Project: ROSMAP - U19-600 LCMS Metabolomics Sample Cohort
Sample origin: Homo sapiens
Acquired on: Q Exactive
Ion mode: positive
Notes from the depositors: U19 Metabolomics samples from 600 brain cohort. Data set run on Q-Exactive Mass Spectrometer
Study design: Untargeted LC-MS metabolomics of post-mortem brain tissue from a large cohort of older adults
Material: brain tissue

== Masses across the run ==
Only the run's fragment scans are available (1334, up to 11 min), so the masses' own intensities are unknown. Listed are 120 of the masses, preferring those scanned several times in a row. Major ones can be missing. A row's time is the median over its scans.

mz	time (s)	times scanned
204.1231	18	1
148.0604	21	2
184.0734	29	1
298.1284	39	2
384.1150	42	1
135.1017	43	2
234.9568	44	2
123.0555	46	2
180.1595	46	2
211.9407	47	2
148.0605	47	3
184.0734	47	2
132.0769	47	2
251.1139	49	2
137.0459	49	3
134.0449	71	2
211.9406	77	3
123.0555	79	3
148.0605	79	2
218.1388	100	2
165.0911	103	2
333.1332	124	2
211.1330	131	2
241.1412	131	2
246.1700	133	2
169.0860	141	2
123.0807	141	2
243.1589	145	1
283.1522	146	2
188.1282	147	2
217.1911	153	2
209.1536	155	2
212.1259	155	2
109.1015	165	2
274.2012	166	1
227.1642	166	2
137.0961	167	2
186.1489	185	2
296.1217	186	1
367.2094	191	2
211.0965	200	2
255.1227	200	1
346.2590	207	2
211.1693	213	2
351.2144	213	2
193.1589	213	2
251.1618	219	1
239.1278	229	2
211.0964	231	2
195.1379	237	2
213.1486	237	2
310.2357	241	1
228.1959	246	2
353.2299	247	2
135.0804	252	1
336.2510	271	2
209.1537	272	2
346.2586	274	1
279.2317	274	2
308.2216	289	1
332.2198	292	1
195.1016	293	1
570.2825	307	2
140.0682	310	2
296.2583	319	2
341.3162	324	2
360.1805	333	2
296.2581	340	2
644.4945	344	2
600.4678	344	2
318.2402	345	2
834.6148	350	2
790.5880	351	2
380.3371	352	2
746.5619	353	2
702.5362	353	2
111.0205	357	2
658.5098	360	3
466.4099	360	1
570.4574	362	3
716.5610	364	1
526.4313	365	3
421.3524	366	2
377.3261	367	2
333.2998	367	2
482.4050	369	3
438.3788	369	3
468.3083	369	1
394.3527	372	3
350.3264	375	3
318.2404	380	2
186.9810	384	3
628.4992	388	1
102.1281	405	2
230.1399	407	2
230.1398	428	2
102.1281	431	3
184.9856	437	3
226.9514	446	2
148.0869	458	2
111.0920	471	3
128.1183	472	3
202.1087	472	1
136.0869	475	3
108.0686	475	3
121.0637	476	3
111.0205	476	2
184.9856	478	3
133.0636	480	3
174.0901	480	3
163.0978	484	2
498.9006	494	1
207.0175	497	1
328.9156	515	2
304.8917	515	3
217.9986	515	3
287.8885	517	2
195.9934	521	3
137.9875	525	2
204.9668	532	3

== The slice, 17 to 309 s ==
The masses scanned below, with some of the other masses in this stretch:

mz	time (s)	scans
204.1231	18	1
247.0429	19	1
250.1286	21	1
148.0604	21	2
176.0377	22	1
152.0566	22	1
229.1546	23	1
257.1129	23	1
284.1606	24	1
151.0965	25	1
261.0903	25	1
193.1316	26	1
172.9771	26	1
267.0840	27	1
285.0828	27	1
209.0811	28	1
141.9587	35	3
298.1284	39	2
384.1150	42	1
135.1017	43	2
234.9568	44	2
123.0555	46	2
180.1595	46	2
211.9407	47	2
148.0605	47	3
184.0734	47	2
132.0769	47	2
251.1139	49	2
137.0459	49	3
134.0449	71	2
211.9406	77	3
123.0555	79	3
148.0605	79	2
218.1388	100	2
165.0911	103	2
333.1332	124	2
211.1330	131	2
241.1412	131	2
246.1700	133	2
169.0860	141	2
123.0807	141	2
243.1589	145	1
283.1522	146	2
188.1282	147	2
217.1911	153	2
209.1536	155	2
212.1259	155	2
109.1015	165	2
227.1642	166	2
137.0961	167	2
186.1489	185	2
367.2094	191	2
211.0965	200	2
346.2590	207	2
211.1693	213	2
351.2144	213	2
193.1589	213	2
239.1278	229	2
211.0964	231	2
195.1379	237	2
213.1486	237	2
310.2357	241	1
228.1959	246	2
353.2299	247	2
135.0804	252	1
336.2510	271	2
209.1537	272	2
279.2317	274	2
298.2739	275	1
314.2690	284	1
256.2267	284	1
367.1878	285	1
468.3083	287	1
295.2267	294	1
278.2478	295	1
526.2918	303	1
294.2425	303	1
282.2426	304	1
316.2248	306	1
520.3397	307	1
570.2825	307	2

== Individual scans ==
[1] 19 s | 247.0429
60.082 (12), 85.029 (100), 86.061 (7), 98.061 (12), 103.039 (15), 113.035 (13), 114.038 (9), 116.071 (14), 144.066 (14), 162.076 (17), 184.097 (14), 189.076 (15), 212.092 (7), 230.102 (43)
Low-mass fragments fit 113.035 C4H5N2O2+, 103.039 C4H7O3+, 85.029 C4H5O2+.

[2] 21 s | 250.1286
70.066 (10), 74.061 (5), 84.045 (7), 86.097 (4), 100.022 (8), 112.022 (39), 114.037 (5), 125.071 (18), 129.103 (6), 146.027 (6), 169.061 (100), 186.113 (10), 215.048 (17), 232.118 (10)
Best ion formula, uncertain: C10H20NO6+. Much of the strong signal is not assigned to this ion.

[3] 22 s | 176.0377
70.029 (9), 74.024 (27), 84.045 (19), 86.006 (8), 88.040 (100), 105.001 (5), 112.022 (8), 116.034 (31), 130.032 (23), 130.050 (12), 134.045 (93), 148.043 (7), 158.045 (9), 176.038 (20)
Best ion formula, uncertain: C6H10NO3S+. Class: Carboxylic acids and derivatives.
Assigned peaks:
  m/z 70.029 C3H4NO+
  m/z 74.024 C2H4NO2+
  m/z 84.045 C4H6NO+
  m/z 86.006 C3H4NS+
  m/z 88.040 C3H6NO2+
  m/z 105.001 C3H5O2S+
  m/z 112.022 C5H6NS+
  m/z 116.034 C4H6NO3+
  m/z 130.032 C5H8NOS+
  m/z 130.050 C5H8NO3+
  m/z 148.043 C5H10NO2S+
  m/z 176.038 C6H10NO3S+ precursor

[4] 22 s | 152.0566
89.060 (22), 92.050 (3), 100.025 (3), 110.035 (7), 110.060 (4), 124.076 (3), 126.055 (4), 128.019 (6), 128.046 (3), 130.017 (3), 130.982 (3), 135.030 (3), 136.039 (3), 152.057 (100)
Best ion formula, uncertain: C5H6N5O+.

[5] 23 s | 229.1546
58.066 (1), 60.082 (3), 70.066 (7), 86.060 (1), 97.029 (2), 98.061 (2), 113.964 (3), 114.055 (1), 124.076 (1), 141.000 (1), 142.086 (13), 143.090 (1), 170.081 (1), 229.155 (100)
[M]+ of C11H21N2O3, probably Tmap, CC(C(=O)N1CCCC1C(=O)[O-])[N+](C)(C)C.
Chance of each structure for C11H20N2O3 [M]+:
  Tmap, CC(C(=O)N1CCCC1C(=O)[O-])[N+](C)(C)C, p=78%
  other, p=22%
Assigned peaks:
  m/z 58.066 C3H8N+
  m/z 60.082 C3H10N+ protonated trimethylamine
  m/z 70.066 C4H8N+ pyrrolinium (proline/pyrrolidine immonium)
  m/z 86.060 C4H8NO+
  m/z 97.029 C5H5O2+
  m/z 98.061 C5H8NO+
  m/z 114.055 C5H8NO2+
  m/z 124.076 C7H10NO+
  m/z 142.086 C7H12NO2+
  m/z 170.081 C8H12NO3+
  m/z 229.155 C11H21N2O3+ precursor

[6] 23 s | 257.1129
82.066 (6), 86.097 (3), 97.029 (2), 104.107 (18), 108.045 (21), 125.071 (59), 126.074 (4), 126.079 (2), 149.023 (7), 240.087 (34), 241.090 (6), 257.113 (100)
Tentatively 1-(beta-Ribofuranosyl)-1,4-dihydronicotinamide, NC(=O)C1=CN(C2OC(CO)C(O)C2O)C=CC1 (C11H16N2O5, [M+H]+).
Chance of each structure for C11H16N2O5 [M+H]+:
  1-(beta-Ribofuranosyl)-1,4-dihydronicotinamide, NC(=O)C1=CN(C2OC(CO)C(O)C2O)C=CC1, p=53%
  O=C(NC1OC(CO)C(O)C1O)C1=CN=CCC1, p=4%
  other, p=43%
Assigned peaks:
  m/z 82.066 C5H8N+
  m/z 86.097 C5H12N+
  m/z 97.029 C5H5O2+
  m/z 104.107 C5H14NO+
  m/z 108.045 C6H6NO+
  m/z 125.071 C6H9N2O+
  m/z 149.023 C8H5O3+
  m/z 240.087 C11H14NO5+
  m/z 257.113 C11H17N2O5+ precursor

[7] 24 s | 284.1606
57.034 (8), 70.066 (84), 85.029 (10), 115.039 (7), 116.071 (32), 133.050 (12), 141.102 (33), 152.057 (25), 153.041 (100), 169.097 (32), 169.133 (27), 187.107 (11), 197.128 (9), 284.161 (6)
Ion C13H22N3O4+, likely [M+H]+ of C13H21N3O4; structure open.
Chance of each structure for C13H21N3O4 [M+H]+:
  Pro-Ala-Pro, CC(NC(=O)C1CCCN1)C(=O)N1CCCC1C(=O)O, p=16%
  Ala-Pro-Pro, CC(N)C(=O)N1CCCC1C(=O)N1CCCC1C(=O)O, p=9%
  other, p=75%
Assigned peaks:
  m/z 57.034 C3H5O+
  m/z 70.066 C4H8N+
  m/z 85.029 C4H5O2+
  m/z 115.039 C5H7O3+
  m/z 116.071 C5H10NO2+
  m/z 133.050 C5H9O4+
  m/z 141.102 C7H13N2O+
  m/z 169.097 C8H13N2O2+
  m/z 169.133 C9H17N2O+
  m/z 187.107 C8H15N2O3+
  m/z 197.128 C10H17N2O2+
  m/z 284.161 C13H22N3O4+ precursor

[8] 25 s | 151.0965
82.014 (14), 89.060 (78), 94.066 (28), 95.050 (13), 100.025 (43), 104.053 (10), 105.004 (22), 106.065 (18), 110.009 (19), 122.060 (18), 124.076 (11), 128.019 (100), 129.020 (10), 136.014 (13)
Ion C6H15O4+, likely [M+H]+ of C6H14O4; structure open. Much of the strong signal is not assigned to this ion.

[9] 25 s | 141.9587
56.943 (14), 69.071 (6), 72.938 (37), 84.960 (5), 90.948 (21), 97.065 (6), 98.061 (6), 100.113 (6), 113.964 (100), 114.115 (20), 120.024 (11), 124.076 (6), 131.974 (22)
Likely inorganic or metal-containing ion.

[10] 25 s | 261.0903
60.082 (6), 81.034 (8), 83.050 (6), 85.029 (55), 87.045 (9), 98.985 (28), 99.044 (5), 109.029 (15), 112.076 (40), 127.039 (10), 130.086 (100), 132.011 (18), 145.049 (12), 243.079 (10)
Best ion formula, uncertain: C10H17N2O4S+.
Assigned peaks:
  m/z 60.082 C3H10N+
  m/z 81.034 C5H5O+
  m/z 83.050 C5H7O+
  m/z 85.029 C4H5O2+
  m/z 87.045 C4H7O2+
  m/z 99.044 C5H7O2+
  m/z 109.029 C6H5O2+
  m/z 112.076 C6H10NO+
  m/z 127.039 C6H7O3+
  m/z 130.086 C6H12NO2+
  m/z 132.011 C4H6NO2S+
  m/z 145.049 C6H9O4+
  m/z 243.079 C10H15N2O3S+

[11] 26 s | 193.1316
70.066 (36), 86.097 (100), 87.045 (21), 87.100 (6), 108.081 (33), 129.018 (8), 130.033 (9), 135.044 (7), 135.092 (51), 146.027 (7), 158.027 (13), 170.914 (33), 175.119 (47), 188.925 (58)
Low-mass fragments fit 135.092 C8H11N2+, 86.097 C5H12N+.

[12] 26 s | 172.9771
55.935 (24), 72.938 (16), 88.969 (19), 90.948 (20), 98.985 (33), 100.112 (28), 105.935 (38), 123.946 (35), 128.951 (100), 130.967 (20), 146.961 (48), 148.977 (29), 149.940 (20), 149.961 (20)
Likely inorganic or metal-containing ion.

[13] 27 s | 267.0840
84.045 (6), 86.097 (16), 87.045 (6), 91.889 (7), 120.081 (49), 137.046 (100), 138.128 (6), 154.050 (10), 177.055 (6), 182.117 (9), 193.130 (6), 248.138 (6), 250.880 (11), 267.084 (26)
Low-mass fragments fit 137.046 C5H5N4O+, 120.081 C8H10N+, 87.045 C4H7O2+, 86.097 C5H12N+, 84.045 C4H6NO+.

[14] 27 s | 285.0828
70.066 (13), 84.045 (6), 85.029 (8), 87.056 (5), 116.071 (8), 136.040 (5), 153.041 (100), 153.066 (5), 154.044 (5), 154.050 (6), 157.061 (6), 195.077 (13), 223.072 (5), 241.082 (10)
Ion C10H13N4O6+, likely [M+H]+ of C10H12N4O6; structure open.
Assigned peaks:
  m/z 70.066 C4H8N+
  m/z 84.045 C4H6NO+
  m/z 85.029 C4H5O2+
  m/z 87.056 C3H7N2O+
  m/z 116.071 C5H10NO2+
  m/z 136.040 C7H6NO2+
  m/z 153.041 C5H5N4O2+
  m/z 153.066 C7H9N2O2+
  m/z 154.050 C7H8NO3+
  m/z 157.061 C6H9N2O3+
  m/z 195.077 C9H11N2O3+

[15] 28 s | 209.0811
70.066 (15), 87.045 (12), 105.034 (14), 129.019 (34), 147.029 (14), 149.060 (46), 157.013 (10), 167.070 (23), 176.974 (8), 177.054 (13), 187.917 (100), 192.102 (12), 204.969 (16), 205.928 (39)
Mass differences fit CH4O to 177.054, C2H2O to 167.070, C2H4O2 to 149.060. Low-mass fragments fit 129.019 C5H5O4+, 87.045 C4H7O2+.

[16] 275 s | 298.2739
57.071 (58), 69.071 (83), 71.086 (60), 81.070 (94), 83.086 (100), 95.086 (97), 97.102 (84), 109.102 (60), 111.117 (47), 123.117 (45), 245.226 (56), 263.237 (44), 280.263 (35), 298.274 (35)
Composition C18H36NO2+; not identified further.
Assigned peaks:
  m/z 57.071 C4H9+
  m/z 69.071 C5H9+
  m/z 71.086 C5H11+
  m/z 81.070 C6H9+
  m/z 83.086 C6H11+
  m/z 95.086 C7H11+
  m/z 97.102 C7H13+
  m/z 109.102 C8H13+
  m/z 111.117 C8H15+
  m/z 123.117 C9H15+
  m/z 245.226 C18H29+
  m/z 263.237 C18H31O+
  m/z 298.274 C18H36NO2+ precursor

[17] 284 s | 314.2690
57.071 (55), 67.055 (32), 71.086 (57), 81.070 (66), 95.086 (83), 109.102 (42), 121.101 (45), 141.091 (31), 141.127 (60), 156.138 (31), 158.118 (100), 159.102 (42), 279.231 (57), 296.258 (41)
Composition C18H36NO3+; not identified further.
Assigned peaks:
  m/z 57.071 C4H9+
  m/z 67.055 C5H7+
  m/z 71.086 C5H11+
  m/z 81.070 C6H9+
  m/z 95.086 C7H11+
  m/z 109.102 C8H13+
  m/z 121.101 C9H13+
  m/z 141.091 C8H13O2+
  m/z 141.127 C9H17O+
  m/z 156.138 C9H18NO+
  m/z 158.118 C8H16NO2+
  m/z 159.102 C8H15O3+
  m/z 296.258 C18H34NO2+

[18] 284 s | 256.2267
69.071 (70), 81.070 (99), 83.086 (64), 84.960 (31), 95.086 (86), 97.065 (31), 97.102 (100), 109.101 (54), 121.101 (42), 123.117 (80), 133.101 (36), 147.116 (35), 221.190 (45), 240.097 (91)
Composition C15H30NO2+; not identified further.
Assigned peaks:
  m/z 69.071 C5H9+
  m/z 81.070 C6H9+
  m/z 83.086 C6H11+
  m/z 95.086 C7H11+
  m/z 97.065 C6H9O+
  m/z 97.102 C7H13+
  m/z 109.101 C8H13+
  m/z 121.101 C9H13+
  m/z 123.117 C9H15+
  m/z 133.101 C10H13+
  m/z 221.190 C15H25O+

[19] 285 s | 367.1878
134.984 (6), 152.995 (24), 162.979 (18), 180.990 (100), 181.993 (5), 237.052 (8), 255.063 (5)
Ion C16H32O7P+, likely [M+H]+ of C16H31O7P; structure open. Class: Organic phosphonic acids and derivatives.
Chance of each structure for C16H31O7P [M+H]+:
  CCCCOC(=O)CC(C(=O)O)P(=O)(OCCCC)OCCCC (in silico), p=7%
  CCCCOC(=O)CC(C(=O)OCCCC)P(=O)(OCC)OCC (in silico), p=5%
  other, p=88%
Assigned peaks:
  m/z 134.984 C3H4O4P+
  m/z 152.995 C3H6O5P+
  m/z 162.979 C4H4O5P+
  m/z 180.990 C4H6O6P+
  m/z 237.052 C8H14O6P+
  m/z 255.063 C8H16O7P+

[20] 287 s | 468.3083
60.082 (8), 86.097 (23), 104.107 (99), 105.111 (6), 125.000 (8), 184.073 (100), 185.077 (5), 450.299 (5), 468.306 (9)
LPC 14:0, C22H46NO7P, [M+H]+; lysophosphatidylcholine by its class-specific fragments. Branching and the place of the chain on the backbone are not determined.
Assigned peaks:
  m/z 60.082 C3H10N+
  m/z 86.097 C5H12N+
  m/z 104.107 C5H14NO+
  m/z 125.000 C2H6O4P+
  m/z 184.073 C5H15NO4P+
  m/z 450.299 C22H45NO6P+
  m/z 468.306 C22H47NO7P+ precursor

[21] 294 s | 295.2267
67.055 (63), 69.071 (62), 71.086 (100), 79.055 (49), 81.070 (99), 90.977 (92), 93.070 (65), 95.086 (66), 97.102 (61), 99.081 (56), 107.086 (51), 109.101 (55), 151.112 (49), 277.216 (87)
Composition C18H31O3+; not identified further.
Assigned peaks:
  m/z 67.055 C5H7+
  m/z 69.071 C5H9+
  m/z 71.086 C5H11+
  m/z 79.055 C6H7+
  m/z 81.070 C6H9+
  m/z 93.070 C7H9+
  m/z 95.086 C7H11+
  m/z 97.102 C7H13+
  m/z 99.081 C6H11O+
  m/z 107.086 C8H11+
  m/z 109.101 C8H13+
  m/z 151.112 C10H15O+

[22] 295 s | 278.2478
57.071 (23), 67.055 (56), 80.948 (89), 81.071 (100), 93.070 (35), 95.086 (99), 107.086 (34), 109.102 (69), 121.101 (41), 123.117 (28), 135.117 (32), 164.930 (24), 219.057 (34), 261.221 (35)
Composition C18H32NO+; not identified further.
Assigned peaks:
  m/z 57.071 C4H9+
  m/z 67.055 C5H7+
  m/z 81.071 C6H9+
  m/z 93.070 C7H9+
  m/z 95.086 C7H11+
  m/z 107.086 C8H11+
  m/z 109.102 C8H13+
  m/z 121.101 C9H13+
  m/z 123.117 C9H15+
  m/z 135.117 C10H15+
  m/z 261.221 C18H29O+

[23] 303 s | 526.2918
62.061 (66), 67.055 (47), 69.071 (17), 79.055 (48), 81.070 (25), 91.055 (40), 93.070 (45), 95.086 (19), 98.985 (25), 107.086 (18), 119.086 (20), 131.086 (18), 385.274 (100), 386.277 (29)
Level 3: LPE 22:6 | C27H44NO7P | [M+H]+. Double-bond position and branching are not determined.
Assigned peaks:
  m/z 62.061 C2H8NO+
  m/z 67.055 C5H7+
  m/z 69.071 C5H9+
  m/z 79.055 C6H7+
  m/z 81.070 C6H9+
  m/z 91.055 C7H7+
  m/z 93.070 C7H9+
  m/z 95.086 C7H11+
  m/z 98.985 H4O4P+
  m/z 107.086 C8H11+
  m/z 119.086 C9H11+
  m/z 131.086 C10H11+
  m/z 385.274 C25H37O3+

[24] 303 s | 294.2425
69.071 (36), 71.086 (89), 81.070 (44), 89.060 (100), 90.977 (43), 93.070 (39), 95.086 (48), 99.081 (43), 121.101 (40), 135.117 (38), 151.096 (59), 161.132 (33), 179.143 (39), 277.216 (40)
Composition C18H32NO2+; not identified further.
Assigned peaks:
  m/z 69.071 C5H9+
  m/z 71.086 C5H11+
  m/z 81.070 C6H9+
  m/z 93.070 C7H9+
  m/z 95.086 C7H11+
  m/z 99.081 C6H11O+
  m/z 121.101 C9H13+
  m/z 135.117 C10H15+
  m/z 161.132 C12H17+
  m/z 179.143 C12H19O+
  m/z 277.216 C18H29O2+

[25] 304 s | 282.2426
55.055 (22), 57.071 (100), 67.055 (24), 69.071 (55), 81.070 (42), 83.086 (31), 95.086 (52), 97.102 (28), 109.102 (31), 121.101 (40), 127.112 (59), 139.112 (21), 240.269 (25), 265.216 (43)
Composition C17H32NO2+; not identified further.
Assigned peaks:
  m/z 55.055 C4H7+
  m/z 57.071 C4H9+
  m/z 67.055 C5H7+
  m/z 69.071 C5H9+
  m/z 81.070 C6H9+
  m/z 83.086 C6H11+
  m/z 95.086 C7H11+
  m/z 97.102 C7H13+
  m/z 109.102 C8H13+
  m/z 121.101 C9H13+
  m/z 127.112 C8H15O+
  m/z 139.112 C9H15O+

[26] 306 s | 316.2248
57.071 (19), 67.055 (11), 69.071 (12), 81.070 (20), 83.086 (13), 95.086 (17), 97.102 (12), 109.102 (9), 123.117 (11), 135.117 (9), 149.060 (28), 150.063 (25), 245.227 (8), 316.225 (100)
Composition C18H31NNaO2+; not identified further. Another ion of the same compound would help confirm this.
Assigned peaks:
  m/z 57.071 C4H9+
  m/z 67.055 C5H7+
  m/z 69.071 C5H9+
  m/z 81.070 C6H9+
  m/z 83.086 C6H11+
  m/z 95.086 C7H11+
  m/z 97.102 C7H13+
  m/z 109.102 C8H13+
  m/z 123.117 C9H15+
  m/z 135.117 C10H15+
  m/z 149.060 C9H9O2+
  m/z 245.227 C18H29+
  m/z 316.225 C18H31NNaO2+ precursor

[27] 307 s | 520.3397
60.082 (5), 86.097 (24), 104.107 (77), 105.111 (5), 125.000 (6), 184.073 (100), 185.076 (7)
[M+H]+ of LPC 18:2, C26H50NO7P (rule-based lipid annotation).
Assigned peaks:
  m/z 60.082 C3H10N+
  m/z 86.097 C5H12N+
  m/z 104.107 C5H14NO+
  m/z 125.000 C2H6O4P+
  m/z 184.073 C5H15NO4P+

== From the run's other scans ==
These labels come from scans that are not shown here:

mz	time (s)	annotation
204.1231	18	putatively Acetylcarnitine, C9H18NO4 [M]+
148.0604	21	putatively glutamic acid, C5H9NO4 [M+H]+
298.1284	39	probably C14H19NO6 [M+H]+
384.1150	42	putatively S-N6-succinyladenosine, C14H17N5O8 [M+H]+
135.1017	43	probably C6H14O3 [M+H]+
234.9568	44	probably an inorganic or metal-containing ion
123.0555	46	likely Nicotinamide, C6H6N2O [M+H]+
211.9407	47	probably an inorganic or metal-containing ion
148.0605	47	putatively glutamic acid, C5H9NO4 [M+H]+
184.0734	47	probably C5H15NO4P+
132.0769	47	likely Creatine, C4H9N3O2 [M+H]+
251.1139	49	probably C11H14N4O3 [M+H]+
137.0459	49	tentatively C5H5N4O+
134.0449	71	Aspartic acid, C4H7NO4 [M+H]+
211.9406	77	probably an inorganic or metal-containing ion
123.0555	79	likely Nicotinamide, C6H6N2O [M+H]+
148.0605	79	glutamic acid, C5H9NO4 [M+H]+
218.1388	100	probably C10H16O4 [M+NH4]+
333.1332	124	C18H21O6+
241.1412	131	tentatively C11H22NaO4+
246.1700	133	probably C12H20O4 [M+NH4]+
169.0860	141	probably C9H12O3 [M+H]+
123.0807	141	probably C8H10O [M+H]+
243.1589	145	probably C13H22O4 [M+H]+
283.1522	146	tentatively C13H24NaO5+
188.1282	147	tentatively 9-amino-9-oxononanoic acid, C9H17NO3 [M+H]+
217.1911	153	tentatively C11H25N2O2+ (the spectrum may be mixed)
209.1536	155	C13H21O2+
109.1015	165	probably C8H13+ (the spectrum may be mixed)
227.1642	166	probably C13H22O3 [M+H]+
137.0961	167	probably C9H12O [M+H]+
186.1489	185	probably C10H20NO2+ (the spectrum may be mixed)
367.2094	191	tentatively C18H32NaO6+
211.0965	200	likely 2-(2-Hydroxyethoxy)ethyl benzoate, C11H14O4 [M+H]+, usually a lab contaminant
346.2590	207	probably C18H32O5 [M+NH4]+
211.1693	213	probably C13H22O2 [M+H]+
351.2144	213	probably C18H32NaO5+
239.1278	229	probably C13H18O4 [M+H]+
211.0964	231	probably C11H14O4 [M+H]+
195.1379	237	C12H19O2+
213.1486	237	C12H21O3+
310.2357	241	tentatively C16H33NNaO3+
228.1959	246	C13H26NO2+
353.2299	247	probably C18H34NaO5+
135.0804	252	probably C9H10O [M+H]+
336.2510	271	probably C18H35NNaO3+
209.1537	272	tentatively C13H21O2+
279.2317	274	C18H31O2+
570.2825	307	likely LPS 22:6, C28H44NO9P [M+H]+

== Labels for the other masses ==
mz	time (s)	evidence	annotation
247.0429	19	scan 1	no label
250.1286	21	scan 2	tentatively C10H20NO6+ (the spectrum may be mixed)
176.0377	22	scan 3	tentatively C6H10NO3S+
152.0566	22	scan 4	tentatively C5H6N5O+
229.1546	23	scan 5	likely Tmap, C11H21N2O3 [M]+
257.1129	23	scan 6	tentatively 1-(beta-Ribofuranosyl)-1,4-dihydronicotinamide, C11H16N2O5 [M+H]+
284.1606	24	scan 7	probably C13H21N3O4 [M+H]+
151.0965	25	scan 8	probably C6H14O4 [M+H]+ (the spectrum may be mixed)
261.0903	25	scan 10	tentatively C10H17N2O4S+
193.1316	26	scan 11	no label
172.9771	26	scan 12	probably an inorganic or metal-containing ion
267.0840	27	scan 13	no label
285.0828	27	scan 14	probably C10H12N4O6 [M+H]+
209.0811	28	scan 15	no label
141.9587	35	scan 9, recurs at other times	probably an inorganic or metal-containing ion (perhaps background, or a peak's tail)
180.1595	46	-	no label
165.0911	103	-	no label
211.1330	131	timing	probably [M+H-H2O]+ of the molecule that gives 246.1700 (C12H20O4)
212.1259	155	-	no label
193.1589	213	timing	probably [M+H-H2O]+ of the molecule that gives 211.1693 (C13H22O2)
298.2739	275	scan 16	C18H36NO2+
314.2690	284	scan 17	C18H36NO3+
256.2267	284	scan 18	C15H30NO2+
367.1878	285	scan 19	probably C16H31O7P [M+H]+
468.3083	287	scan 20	LPC 14:0, C22H46NO7P [M+H]+
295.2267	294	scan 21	C18H31O3+
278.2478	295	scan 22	C18H32NO+
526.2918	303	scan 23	LPE 22:6, C27H44NO7P [M+H]+
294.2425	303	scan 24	C18H32NO2+
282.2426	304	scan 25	C17H32NO2+
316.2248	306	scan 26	probably C18H31NNaO2+
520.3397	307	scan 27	LPC 18:2, C26H50NO7P [M+H]+

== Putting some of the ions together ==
- At 133 s, 2 masses probably come from one molecule, C12H20O4: 246.1700 [M+NH4]+ and 211.1330 [M+H-H2O]+.
- At 213 s, 2 masses probably come from one molecule, C13H22O2: 211.1693 [M+H]+ and 193.1589 [M+H-H2O]+.